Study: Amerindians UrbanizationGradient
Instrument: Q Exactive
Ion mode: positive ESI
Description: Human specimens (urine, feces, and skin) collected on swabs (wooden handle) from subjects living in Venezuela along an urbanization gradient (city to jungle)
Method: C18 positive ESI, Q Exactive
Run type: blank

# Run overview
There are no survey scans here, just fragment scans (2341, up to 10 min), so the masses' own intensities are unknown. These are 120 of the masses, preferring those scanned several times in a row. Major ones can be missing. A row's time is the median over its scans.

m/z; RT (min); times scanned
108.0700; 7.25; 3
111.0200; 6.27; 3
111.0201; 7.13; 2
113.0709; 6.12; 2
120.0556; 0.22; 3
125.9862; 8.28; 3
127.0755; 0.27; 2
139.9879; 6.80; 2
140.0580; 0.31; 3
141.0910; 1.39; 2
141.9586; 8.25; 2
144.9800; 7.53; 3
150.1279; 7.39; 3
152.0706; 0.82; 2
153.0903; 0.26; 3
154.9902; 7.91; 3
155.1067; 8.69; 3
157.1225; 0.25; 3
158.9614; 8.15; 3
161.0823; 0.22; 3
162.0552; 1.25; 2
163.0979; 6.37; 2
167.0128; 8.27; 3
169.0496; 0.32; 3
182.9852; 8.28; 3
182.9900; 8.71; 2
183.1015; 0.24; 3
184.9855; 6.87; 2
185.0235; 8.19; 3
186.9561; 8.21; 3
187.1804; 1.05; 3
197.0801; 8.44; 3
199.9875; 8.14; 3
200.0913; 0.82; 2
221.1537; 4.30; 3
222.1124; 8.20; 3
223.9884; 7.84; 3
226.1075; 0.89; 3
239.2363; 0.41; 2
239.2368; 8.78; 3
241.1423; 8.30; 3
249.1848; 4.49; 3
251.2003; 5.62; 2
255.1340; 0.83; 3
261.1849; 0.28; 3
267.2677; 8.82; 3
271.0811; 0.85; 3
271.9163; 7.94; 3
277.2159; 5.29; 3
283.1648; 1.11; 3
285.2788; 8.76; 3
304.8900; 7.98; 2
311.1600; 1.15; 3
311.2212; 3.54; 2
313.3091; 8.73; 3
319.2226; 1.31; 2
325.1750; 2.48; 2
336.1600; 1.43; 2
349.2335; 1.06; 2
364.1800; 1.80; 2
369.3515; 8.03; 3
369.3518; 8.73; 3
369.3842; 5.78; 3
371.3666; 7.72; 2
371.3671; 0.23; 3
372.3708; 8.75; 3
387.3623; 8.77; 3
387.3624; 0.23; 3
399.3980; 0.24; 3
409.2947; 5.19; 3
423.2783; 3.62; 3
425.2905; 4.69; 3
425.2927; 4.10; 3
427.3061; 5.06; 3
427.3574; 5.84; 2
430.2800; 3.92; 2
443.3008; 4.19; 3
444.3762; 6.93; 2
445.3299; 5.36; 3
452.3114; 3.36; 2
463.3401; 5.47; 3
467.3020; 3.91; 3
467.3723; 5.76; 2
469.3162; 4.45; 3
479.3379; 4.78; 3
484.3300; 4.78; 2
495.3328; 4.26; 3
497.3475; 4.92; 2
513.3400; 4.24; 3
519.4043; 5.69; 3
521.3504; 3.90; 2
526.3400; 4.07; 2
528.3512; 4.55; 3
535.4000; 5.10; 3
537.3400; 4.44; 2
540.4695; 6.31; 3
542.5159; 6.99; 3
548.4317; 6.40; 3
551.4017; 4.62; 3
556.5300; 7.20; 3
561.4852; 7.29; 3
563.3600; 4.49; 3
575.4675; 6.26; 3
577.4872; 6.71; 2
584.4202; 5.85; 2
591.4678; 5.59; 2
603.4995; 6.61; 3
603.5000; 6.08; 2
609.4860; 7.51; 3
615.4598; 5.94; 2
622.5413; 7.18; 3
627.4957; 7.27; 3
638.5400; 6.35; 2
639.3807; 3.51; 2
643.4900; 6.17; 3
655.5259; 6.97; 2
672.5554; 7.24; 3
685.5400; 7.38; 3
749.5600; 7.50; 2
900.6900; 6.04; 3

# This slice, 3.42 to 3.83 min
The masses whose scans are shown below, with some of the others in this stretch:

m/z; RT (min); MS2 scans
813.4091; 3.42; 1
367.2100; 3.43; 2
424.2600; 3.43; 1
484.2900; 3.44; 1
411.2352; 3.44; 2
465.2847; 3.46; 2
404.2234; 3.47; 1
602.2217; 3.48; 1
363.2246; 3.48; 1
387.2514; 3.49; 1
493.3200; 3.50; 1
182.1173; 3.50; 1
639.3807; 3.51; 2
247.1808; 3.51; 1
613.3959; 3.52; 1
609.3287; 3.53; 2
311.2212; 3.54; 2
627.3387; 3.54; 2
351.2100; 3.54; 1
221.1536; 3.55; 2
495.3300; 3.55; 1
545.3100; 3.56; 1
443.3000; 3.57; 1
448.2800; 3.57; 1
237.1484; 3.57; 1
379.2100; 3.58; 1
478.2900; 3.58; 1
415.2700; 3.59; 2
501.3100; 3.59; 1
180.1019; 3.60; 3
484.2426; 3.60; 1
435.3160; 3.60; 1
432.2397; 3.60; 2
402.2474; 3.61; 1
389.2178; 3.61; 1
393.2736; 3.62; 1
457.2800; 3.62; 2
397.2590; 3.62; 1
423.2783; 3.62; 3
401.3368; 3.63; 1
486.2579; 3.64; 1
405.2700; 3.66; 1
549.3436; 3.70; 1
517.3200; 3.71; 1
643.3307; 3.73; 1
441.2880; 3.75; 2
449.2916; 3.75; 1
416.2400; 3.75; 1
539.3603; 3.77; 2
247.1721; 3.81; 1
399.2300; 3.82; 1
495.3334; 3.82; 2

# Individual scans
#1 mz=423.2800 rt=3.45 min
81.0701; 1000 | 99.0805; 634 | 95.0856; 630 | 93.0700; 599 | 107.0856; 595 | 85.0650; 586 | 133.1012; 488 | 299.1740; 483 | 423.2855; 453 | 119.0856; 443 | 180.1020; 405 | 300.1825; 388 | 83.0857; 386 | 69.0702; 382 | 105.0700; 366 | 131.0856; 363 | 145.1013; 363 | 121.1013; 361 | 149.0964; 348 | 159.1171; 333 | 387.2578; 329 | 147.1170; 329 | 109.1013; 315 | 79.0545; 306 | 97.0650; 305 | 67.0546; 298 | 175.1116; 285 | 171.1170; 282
Precursor loses 2 H2O to 387.2578. By mass alone: 171.1170 C13H15+, 159.1171 C12H15+, 145.1013 C11H13+, 131.0856 C10H11+, 119.0856 C9H11+, 109.1013 C8H13+, 107.0856 C8H11+, 105.0700 C8H9+, 95.0856 C7H11+, 93.0700 C7H9+, 83.0857 C6H11+, 81.0701 C6H9+, 79.0545 C6H7+, 69.0702 C5H9+, 67.0546 C5H7+.

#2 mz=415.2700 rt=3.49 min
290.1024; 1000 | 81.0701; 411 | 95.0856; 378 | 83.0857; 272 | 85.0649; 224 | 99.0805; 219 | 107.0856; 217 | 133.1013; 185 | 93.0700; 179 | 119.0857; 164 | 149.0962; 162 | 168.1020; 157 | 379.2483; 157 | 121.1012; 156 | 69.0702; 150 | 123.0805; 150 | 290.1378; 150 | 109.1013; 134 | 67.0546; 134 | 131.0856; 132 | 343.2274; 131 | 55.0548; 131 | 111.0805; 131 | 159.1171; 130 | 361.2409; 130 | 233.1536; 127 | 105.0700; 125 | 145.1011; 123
Precursor loses 2 H2O to 379.2483. By mass alone: 159.1171 C12H15+, 145.1011 C11H13+, 131.0856 C10H11+, 119.0857 C9H11+, 109.1013 C8H13+, 107.0856 C8H11+, 105.0700 C8H9+, 95.0856 C7H11+, 93.0700 C7H9+, 83.0857 C6H11+, 81.0701 C6H9+, 69.0702 C5H9+, 67.0546 C5H7+, 55.0548 C4H7+.

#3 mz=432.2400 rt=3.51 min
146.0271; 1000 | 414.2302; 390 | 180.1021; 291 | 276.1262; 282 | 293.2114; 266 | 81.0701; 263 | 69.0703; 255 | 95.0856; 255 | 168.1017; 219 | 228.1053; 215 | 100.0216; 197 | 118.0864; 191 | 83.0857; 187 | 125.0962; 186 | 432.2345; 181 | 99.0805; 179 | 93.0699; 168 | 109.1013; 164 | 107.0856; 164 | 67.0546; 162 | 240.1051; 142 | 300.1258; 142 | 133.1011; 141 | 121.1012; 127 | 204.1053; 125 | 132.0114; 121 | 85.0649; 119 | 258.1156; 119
Tentative composition C21H38NO6S+. A better scan would help confirm this.
Peak formulas, by exact mass:
- 67.0546 C5H7+
- 69.0703 C5H9+
- 81.0701 C6H9+
- 83.0857 C6H11+
- 85.0649 C5H9O+
- 93.0699 C7H9+
- 95.0856 C7H11+
- 99.0805 C6H11O+
- 100.0216 C4H6NS+
- 107.0856 C8H11+
- 109.1013 C8H13+
- 118.0864 C5H12NO2+
- 125.0962 C8H13O+
- 132.0114 C4H6NO2S+
- 146.0271 C5H8NO2S+
- 168.1017 C9H14NO2+
- 180.1021 C10H14NO2+
- 204.1053 C9H18NO2S+
- 228.1053 C11H18NO2S+
- 240.1051 C12H18NO2S+ (loss of C9H20O4)
- 258.1156 C12H20NO3S+ (loss of C9H18O3)
- 276.1262 C12H22NO4S+ (loss of C9H16O2)
- 293.2114 C18H29O3+ (loss of C3H9NO3S)
- 300.1258 C14H22NO4S+ (loss of C7H16O2)
- 414.2302 C21H36NO5S+ (loss of H2O)

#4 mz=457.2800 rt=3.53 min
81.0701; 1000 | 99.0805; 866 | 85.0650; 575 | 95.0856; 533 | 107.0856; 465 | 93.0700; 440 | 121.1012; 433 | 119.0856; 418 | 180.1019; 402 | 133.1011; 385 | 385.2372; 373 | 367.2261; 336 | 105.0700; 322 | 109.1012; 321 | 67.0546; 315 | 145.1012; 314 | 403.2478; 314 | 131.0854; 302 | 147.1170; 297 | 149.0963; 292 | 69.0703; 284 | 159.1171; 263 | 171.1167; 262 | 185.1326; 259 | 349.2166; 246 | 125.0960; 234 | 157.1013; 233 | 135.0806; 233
Precursor loses 3 H2O to 403.2478. By mass alone: 171.1167 C13H15+, 159.1171 C12H15+, 157.1013 C12H13+, 145.1012 C11H13+, 131.0854 C10H11+, 119.0856 C9H11+, 109.1012 C8H13+, 107.0856 C8H11+, 105.0700 C8H9+, 95.0856 C7H11+, 93.0700 C7H9+, 81.0701 C6H9+, 69.0703 C5H9+, 67.0546 C5H7+.

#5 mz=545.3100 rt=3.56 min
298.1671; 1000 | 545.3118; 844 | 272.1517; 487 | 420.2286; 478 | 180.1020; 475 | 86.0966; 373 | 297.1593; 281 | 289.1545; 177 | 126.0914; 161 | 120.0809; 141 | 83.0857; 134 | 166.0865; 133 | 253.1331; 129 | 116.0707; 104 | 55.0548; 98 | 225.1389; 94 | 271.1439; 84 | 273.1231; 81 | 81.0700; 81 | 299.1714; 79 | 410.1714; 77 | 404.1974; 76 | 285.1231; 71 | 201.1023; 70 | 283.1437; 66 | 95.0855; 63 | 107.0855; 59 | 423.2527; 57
By mass alone: 120.0809 C8H10N+, 116.0707 C5H10NO2+, 107.0855 C8H11+, 95.0855 C7H11+, 86.0966 C5H12N+, 83.0857 C6H11+, 81.0700 C6H9+, 55.0548 C4H7+. Often a marker: 86.0966 (leucine or isoleucine immonium); isomers are possible.

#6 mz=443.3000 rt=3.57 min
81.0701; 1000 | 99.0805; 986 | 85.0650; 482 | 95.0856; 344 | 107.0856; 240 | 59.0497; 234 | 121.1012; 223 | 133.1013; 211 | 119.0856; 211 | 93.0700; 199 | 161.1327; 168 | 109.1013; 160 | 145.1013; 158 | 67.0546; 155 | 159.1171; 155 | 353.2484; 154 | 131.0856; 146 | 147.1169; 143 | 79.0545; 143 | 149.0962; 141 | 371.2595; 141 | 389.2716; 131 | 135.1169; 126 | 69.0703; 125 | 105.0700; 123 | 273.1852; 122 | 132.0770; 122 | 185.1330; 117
The ion is C24H43O7+. A better scan would help confirm this.
Peak formulas, by exact mass:
- 59.0497 C3H7O+
- 67.0546 C5H7+
- 69.0703 C5H9+
- 79.0545 C6H7+
- 81.0701 C6H9+
- 85.0650 C5H9O+
- 93.0700 C7H9+
- 95.0856 C7H11+
- 99.0805 C6H11O+
- 105.0700 C8H9+
- 107.0856 C8H11+
- 109.1013 C8H13+
- 119.0856 C9H11+
- 131.0856 C10H11+
- 145.1013 C11H13+
- 149.0962 C10H13O+
- 159.1171 C12H15+
- 161.1327 C12H17+
- 185.1330 C14H17+
- 353.2484 C24H33O2+
- 371.2595 C24H35O3+
- 389.2716 C24H37O4+ (loss of 3 H2O)

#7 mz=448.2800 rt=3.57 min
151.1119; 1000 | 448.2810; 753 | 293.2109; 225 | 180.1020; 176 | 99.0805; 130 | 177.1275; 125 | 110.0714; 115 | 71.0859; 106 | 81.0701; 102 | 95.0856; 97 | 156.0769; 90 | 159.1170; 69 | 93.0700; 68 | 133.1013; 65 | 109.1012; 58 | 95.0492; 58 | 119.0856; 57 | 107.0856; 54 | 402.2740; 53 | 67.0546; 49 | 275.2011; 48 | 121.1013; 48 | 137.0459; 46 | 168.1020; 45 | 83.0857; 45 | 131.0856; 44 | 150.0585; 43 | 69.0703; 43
Tentative composition C24H38N3O5+. Another ion of the same compound would help confirm this.
Peak formulas, by exact mass:
- 67.0546 C5H7+
- 69.0703 C5H9+
- 71.0859 C5H11+
- 81.0701 C6H9+
- 83.0857 C6H11+
- 93.0700 C7H9+
- 95.0492 C6H7O+
- 95.0856 C7H11+
- 99.0805 C6H11O+
- 107.0856 C8H11+
- 109.1012 C8H13+
- 110.0714 C5H8N3+
- 119.0856 C9H11+
- 131.0856 C10H11+
- 151.1119 C10H15O+
- 156.0769 C6H10N3O2+
- 159.1170 C12H15+
- 168.1020 C9H14NO2+
- 177.1275 C12H17O+
- 180.1020 C10H14NO2+
- 275.2011 C18H27O2+ (loss of C6H11N3O3)
- 293.2109 C18H29O3+ (loss of C6H9N3O2)
- 402.2740 C23H36N3O3+ (loss of CH2O2)
- 448.2810 C24H38N3O5+ precursor

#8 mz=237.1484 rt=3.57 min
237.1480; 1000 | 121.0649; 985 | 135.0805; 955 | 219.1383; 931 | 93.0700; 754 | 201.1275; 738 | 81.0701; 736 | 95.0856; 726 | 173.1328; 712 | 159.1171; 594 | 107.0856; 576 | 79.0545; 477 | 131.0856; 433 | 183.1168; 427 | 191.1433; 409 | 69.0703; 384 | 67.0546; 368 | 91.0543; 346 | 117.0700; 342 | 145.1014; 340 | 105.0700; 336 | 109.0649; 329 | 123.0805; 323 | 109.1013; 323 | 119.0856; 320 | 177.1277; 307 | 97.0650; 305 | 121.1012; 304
The ion is C14H21O3+.
Peak formulas, by exact mass:
- 67.0546 C5H7+ (loss of C9H14O3)
- 69.0703 C5H9+ (loss of C9H12O3)
- 79.0545 C6H7+ (loss of C8H14O3)
- 81.0701 C6H9+ (loss of C8H12O3)
- 91.0543 C7H7+ (loss of C7H14O3)
- 93.0700 C7H9+ (loss of C7H12O3)
- 95.0856 C7H11+ (loss of C7H10O3)
- 97.0650 C6H9O+ (loss of C8H12O2)
- 105.0700 C8H9+ (loss of C6H12O3)
- 107.0856 C8H11+ (loss of C6H10O3)
- 109.0649 C7H9O+ (loss of C7H12O2)
- 109.1013 C8H13+ (loss of C6H8O3)
- 117.0700 C9H9+ (loss of C5H12O3)
- 119.0856 C9H11+ (loss of C5H10O3)
- 121.0649 C8H9O+ (loss of C6H12O2)
- 123.0805 C8H11O+ (loss of C6H10O2)
- 131.0856 C10H11+ (loss of C4H10O3)
- 135.0805 C9H11O+ (loss of C5H10O2)
- 145.1014 C11H13+ (loss of C3H8O3)
- 159.1171 C12H15+ (loss of C2H6O3)
- 173.1328 C13H17+ (loss of CH2O2 + H2O)
- 177.1277 C12H17O+ (loss of C2H4O2)
- 183.1168 C14H15+ (loss of 3 H2O)
- 191.1433 C13H19O+ (loss of CH2O2)
- 201.1275 C14H17O+ (loss of 2 H2O)
- 219.1383 C14H19O2+ (loss of H2O)
- 237.1480 C14H21O3+ precursor

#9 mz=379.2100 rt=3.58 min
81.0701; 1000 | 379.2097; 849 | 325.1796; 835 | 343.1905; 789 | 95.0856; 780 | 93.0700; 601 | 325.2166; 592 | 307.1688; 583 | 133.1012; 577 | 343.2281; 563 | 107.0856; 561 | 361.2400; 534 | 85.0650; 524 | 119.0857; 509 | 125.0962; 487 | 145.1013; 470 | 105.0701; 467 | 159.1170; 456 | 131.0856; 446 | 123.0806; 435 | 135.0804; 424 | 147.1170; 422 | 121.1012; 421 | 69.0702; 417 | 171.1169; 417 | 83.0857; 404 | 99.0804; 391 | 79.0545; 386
Tentative composition C21H31O6+.
Peak formulas, by exact mass:
- 69.0702 C5H9+
- 79.0545 C6H7+
- 81.0701 C6H9+
- 83.0857 C6H11+
- 85.0650 C5H9O+
- 93.0700 C7H9+
- 95.0856 C7H11+
- 99.0804 C6H11O+
- 105.0701 C8H9+
- 107.0856 C8H11+
- 119.0857 C9H11+
- 123.0806 C8H11O+
- 125.0962 C8H13O+
- 131.0856 C10H11+
- 135.0804 C9H11O+
- 145.1013 C11H13+
- 159.1170 C12H15+
- 171.1169 C13H15+
- 307.1688 C21H23O2+
- 325.1796 C21H25O3+ (loss of 3 H2O)
- 343.1905 C21H27O4+ (loss of 2 H2O)
- 379.2097 C21H31O6+ precursor

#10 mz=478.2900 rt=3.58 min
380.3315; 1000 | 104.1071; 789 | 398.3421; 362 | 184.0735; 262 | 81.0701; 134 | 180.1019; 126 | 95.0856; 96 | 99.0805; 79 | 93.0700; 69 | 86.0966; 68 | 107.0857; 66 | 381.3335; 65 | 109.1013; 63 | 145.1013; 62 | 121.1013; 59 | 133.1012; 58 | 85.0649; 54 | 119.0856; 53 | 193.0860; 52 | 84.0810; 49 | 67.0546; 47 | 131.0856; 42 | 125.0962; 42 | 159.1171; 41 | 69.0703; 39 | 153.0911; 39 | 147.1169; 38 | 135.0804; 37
By mass alone: 145.1013 C11H13+, 119.0856 C9H11+, 109.1013 C8H13+, 107.0857 C8H11+, 104.1071 C5H14NO+, 95.0856 C7H11+, 93.0700 C7H9+, 86.0966 C5H12N+, 81.0701 C6H9+. Often a marker: 104.1071 (choline); isomers are possible.

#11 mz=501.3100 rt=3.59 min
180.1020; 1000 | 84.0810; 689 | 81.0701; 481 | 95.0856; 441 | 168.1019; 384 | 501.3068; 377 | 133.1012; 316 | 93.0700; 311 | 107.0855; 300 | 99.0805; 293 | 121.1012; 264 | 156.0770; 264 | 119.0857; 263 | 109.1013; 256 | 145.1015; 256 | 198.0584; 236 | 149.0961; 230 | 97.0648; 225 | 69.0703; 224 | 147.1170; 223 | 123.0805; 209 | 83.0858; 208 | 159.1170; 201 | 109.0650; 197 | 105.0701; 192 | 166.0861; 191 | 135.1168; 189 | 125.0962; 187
By mass alone: 159.1170 C12H15+, 145.1015 C11H13+, 119.0857 C9H11+, 109.1013 C8H13+, 107.0855 C8H11+, 105.0701 C8H9+, 95.0856 C7H11+, 93.0700 C7H9+, 84.0810 C5H10N+, 83.0858 C6H11+, 81.0701 C6H9+, 69.0703 C5H9+. Often a marker: 84.0810 (lysine or pipecolate immonium); isomers are possible. Candidate ion formulas, none certain: C32H41N2O3+ 0.10.

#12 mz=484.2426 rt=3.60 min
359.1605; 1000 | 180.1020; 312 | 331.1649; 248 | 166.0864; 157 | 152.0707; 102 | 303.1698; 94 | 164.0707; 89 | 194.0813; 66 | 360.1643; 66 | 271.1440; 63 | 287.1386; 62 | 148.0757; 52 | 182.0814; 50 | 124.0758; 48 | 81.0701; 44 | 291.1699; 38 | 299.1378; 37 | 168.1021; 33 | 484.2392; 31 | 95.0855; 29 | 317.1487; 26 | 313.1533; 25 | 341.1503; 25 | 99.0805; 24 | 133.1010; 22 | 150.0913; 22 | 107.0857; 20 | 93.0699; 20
Ion C26H34N3O6+, likely [M+H]+ of C26H33N3O6; structure open.
Peak formulas, by exact mass:
- 81.0701 C6H9+
- 124.0758 C7H10NO+
- 148.0757 C9H10NO+
- 152.0707 C8H10NO2+
- 164.0707 C9H10NO2+
- 166.0864 C9H12NO2+
- 180.1020 C10H14NO2+
- 182.0814 C9H12NO3+
- 194.0813 C10H12NO3+
- 271.1440 C16H19N2O2+
- 287.1386 C16H19N2O3+ (loss of C10H15NO3)
- 303.1698 C17H23N2O3+ (loss of C9H11NO3)
- 331.1649 C18H23N2O4+ (loss of C8H11NO2)
- 359.1605 C19H23N2O5+ (loss of C7H11NO)
- 484.2392 C26H34N3O6+ precursor

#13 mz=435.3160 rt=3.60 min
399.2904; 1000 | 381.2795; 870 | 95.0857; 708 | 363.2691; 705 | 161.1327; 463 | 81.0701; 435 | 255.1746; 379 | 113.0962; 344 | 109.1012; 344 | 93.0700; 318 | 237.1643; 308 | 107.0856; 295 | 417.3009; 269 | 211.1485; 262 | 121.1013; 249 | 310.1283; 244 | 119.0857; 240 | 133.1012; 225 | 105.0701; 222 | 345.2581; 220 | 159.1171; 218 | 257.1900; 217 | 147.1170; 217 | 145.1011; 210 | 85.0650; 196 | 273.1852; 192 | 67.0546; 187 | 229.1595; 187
By mass alone: 161.1327 C12H17+, 159.1171 C12H15+, 145.1011 C11H13+, 119.0857 C9H11+, 109.1012 C8H13+, 107.0856 C8H11+, 105.0701 C8H9+, 95.0857 C7H11+, 93.0700 C7H9+, 81.0701 C6H9+, 67.0546 C5H7+.

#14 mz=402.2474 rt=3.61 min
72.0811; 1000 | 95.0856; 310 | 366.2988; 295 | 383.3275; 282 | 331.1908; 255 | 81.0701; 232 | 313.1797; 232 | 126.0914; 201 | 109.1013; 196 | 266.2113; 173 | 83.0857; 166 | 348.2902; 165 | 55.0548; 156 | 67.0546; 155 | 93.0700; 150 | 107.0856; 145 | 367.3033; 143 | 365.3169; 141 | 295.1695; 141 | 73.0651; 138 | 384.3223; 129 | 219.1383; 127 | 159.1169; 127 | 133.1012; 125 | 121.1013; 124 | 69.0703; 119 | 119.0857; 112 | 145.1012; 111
Tentative composition C20H36NO7+. A better scan would help confirm this.
Peak formulas, by exact mass:
- 55.0548 C4H7+
- 67.0546 C5H7+
- 69.0703 C5H9+
- 73.0651 C4H9O+
- 81.0701 C6H9+
- 83.0857 C6H11+
- 93.0700 C7H9+
- 95.0856 C7H11+
- 107.0856 C8H11+
- 109.1013 C8H13+
- 119.0857 C9H11+
- 145.1012 C11H13+
- 159.1169 C12H15+
- 219.1383 C14H19O2+
- 266.2113 C16H28NO2+ (loss of C4H8O5)
- 313.1797 C20H25O3+
- 331.1908 C20H27O4+

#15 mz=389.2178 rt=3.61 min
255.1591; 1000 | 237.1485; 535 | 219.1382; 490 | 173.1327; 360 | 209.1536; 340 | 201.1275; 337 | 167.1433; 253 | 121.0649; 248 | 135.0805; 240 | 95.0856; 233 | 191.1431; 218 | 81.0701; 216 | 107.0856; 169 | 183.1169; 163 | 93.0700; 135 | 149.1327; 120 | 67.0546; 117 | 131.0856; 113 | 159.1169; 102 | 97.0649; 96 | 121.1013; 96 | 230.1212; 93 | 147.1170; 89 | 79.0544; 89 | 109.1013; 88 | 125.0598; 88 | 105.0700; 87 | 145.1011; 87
Ion C19H33O8+, likely [M+H]+ of C19H32O8; structure open.
Peak formulas, by exact mass:
- 67.0546 C5H7+
- 79.0544 C6H7+
- 81.0701 C6H9+
- 93.0700 C7H9+
- 95.0856 C7H11+
- 97.0649 C6H9O+
- 105.0700 C8H9+
- 107.0856 C8H11+
- 109.1013 C8H13+
- 121.0649 C8H9O+
- 125.0598 C7H9O2+
- 131.0856 C10H11+
- 135.0805 C9H11O+
- 145.1011 C11H13+
- 149.1327 C11H17+
- 159.1169 C12H15+
- 167.1433 C11H19O+
- 173.1327 C13H17+
- 183.1169 C14H15+
- 191.1431 C13H19O+ (loss of C6H14O7)
- 201.1275 C14H17O+
- 209.1536 C13H21O2+ (loss of C6H12O6)
- 237.1485 C14H21O3+ (loss of C5H12O5)
- 255.1591 C14H23O4+ (loss of C5H10O4)

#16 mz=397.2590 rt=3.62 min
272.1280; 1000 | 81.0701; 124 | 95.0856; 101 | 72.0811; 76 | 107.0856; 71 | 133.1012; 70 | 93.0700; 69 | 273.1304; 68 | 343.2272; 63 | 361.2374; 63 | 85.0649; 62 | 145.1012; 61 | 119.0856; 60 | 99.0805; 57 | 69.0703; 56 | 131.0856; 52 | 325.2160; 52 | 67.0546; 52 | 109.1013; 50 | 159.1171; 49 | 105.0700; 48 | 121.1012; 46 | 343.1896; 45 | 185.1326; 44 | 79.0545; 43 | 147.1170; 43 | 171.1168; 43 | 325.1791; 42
Tentative composition C22H37O6+. Another ion of the same compound would help confirm this.

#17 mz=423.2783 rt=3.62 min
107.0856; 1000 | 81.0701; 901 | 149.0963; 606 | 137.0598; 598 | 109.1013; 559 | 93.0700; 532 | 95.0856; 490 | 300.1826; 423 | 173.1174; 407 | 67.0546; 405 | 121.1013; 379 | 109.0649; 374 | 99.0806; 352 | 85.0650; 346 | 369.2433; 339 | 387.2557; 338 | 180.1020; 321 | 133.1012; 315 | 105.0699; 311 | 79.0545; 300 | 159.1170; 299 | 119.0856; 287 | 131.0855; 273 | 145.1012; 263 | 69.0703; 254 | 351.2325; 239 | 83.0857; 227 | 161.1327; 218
Tentative composition C20H40NO8+. The selected precursor is its M+1 isotope peak.

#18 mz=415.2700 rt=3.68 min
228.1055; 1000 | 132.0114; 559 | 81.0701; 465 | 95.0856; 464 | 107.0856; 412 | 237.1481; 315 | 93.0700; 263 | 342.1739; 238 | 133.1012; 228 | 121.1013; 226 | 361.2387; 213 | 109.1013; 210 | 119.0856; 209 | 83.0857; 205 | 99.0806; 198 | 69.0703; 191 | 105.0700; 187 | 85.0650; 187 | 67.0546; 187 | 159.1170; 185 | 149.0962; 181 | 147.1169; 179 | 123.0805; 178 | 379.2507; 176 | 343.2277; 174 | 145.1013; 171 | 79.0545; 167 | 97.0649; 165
Precursor loses 2 H2O to 379.2507, 3 H2O to 361.2387. By mass alone: 159.1170 C12H15+, 145.1013 C11H13+, 119.0856 C9H11+, 109.1013 C8H13+, 107.0856 C8H11+, 105.0700 C8H9+, 95.0856 C7H11+, 93.0700 C7H9+, 83.0857 C6H11+, 81.0701 C6H9+, 79.0545 C6H7+, 69.0703 C5H9+, 67.0546 C5H7+.

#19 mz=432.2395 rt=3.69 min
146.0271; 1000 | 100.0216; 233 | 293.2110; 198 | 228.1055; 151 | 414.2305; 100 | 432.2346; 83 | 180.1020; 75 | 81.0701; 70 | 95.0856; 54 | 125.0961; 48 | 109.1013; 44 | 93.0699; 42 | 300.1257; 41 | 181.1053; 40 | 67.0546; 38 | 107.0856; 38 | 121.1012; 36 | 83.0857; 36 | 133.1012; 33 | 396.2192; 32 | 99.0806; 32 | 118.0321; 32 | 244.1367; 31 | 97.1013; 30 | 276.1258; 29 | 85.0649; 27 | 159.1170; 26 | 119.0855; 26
Tentative composition C21H38NO6S+. A better scan would help confirm this.
Peak formulas, by exact mass:
- 81.0701 C6H9+
- 93.0699 C7H9+
- 95.0856 C7H11+
- 100.0216 C4H6NS+
- 109.1013 C8H13+
- 125.0961 C8H13O+
- 146.0271 C5H8NO2S+
- 180.1020 C10H14NO2+
- 228.1055 C11H18NO2S+
- 293.2110 C18H29O3+ (loss of C3H9NO3S)
- 300.1257 C14H22NO4S+ (loss of C7H16O2)
- 414.2305 C21H36NO5S+ (loss of H2O)

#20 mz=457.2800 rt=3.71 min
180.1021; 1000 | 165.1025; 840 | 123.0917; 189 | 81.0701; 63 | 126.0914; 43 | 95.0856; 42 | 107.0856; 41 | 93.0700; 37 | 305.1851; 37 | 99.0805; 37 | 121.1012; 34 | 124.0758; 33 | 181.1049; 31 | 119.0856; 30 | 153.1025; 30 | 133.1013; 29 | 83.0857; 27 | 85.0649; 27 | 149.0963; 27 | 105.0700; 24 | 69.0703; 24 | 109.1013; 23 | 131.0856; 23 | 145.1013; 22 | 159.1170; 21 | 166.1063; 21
Tentative composition C25H37N4O4+.
Peak formulas, by exact mass:
- 81.0701 C6H9+
- 95.0856 C7H11+
- 107.0856 C8H11+
- 123.0917 C7H11N2+
- 126.0914 C7H12NO+
- 165.1025 C9H13N2O+
- 180.1021 C10H14NO2+

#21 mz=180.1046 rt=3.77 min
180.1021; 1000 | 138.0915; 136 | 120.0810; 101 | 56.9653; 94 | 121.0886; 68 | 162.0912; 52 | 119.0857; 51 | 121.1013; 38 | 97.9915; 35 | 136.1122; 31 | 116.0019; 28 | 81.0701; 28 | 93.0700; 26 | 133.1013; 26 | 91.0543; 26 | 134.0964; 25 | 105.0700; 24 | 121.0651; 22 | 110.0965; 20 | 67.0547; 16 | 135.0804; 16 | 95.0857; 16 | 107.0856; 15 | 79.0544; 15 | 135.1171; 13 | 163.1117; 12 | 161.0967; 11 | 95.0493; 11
No annotation.

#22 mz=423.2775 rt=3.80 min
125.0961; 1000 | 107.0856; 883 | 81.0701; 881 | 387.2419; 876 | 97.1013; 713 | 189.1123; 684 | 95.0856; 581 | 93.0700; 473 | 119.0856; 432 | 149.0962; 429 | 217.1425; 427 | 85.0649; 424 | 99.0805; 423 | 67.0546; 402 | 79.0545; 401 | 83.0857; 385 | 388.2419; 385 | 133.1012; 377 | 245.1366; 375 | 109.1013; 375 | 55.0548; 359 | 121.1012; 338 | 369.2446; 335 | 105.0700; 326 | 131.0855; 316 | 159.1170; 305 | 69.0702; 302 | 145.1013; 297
Tentative composition C20H40NO8+.

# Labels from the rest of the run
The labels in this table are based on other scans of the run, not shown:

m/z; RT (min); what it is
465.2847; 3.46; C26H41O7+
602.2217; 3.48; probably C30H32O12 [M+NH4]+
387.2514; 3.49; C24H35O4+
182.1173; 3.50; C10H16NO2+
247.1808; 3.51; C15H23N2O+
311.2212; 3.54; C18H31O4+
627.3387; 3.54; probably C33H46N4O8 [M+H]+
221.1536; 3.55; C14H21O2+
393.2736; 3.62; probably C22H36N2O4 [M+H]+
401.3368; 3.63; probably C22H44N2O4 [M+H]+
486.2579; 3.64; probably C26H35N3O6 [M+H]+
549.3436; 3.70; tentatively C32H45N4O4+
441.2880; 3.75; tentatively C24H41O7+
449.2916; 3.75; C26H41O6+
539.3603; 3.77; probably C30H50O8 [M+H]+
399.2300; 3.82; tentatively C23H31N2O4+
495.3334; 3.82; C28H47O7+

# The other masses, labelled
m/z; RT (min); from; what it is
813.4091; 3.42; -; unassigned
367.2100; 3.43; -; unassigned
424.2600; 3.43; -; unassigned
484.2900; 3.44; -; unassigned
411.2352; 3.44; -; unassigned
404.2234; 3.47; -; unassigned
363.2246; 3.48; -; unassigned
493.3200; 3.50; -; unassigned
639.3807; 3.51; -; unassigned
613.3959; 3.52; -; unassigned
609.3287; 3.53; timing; probably [M+H-H2O]+ of the molecule that gives 627.3387 (C33H46N4O8)
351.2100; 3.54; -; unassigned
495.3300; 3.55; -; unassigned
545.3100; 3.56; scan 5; unassigned
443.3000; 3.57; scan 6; probably C24H43O7+
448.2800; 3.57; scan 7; tentatively C24H38N3O5+
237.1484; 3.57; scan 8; C14H21O3+
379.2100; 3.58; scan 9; tentatively C21H31O6+
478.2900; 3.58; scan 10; unassigned
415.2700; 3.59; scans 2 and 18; unassigned
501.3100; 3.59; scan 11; unassigned
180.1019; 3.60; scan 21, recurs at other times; unassigned (perhaps background, or a peak's tail)
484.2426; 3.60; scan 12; probably C26H33N3O6 [M+H]+
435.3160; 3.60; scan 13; unassigned
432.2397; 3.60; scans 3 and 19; tentatively C21H38NO6S+
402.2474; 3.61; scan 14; tentatively C20H36NO7+
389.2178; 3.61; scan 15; probably C19H32O8 [M+H]+
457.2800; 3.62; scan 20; tentatively C25H37N4O4+
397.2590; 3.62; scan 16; tentatively C22H37O6+
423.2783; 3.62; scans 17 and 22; perhaps an isotope peak of C20H40NO8+, in a PEG-type series, so probably a contaminant
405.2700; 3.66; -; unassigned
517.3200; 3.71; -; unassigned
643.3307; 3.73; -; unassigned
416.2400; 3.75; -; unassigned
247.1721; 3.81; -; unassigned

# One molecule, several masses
- At 3.54 min, 2 masses probably come from one molecule, C33H46N4O8: 627.3387 [M+H]+ and 609.3287 [M+H-H2O]+.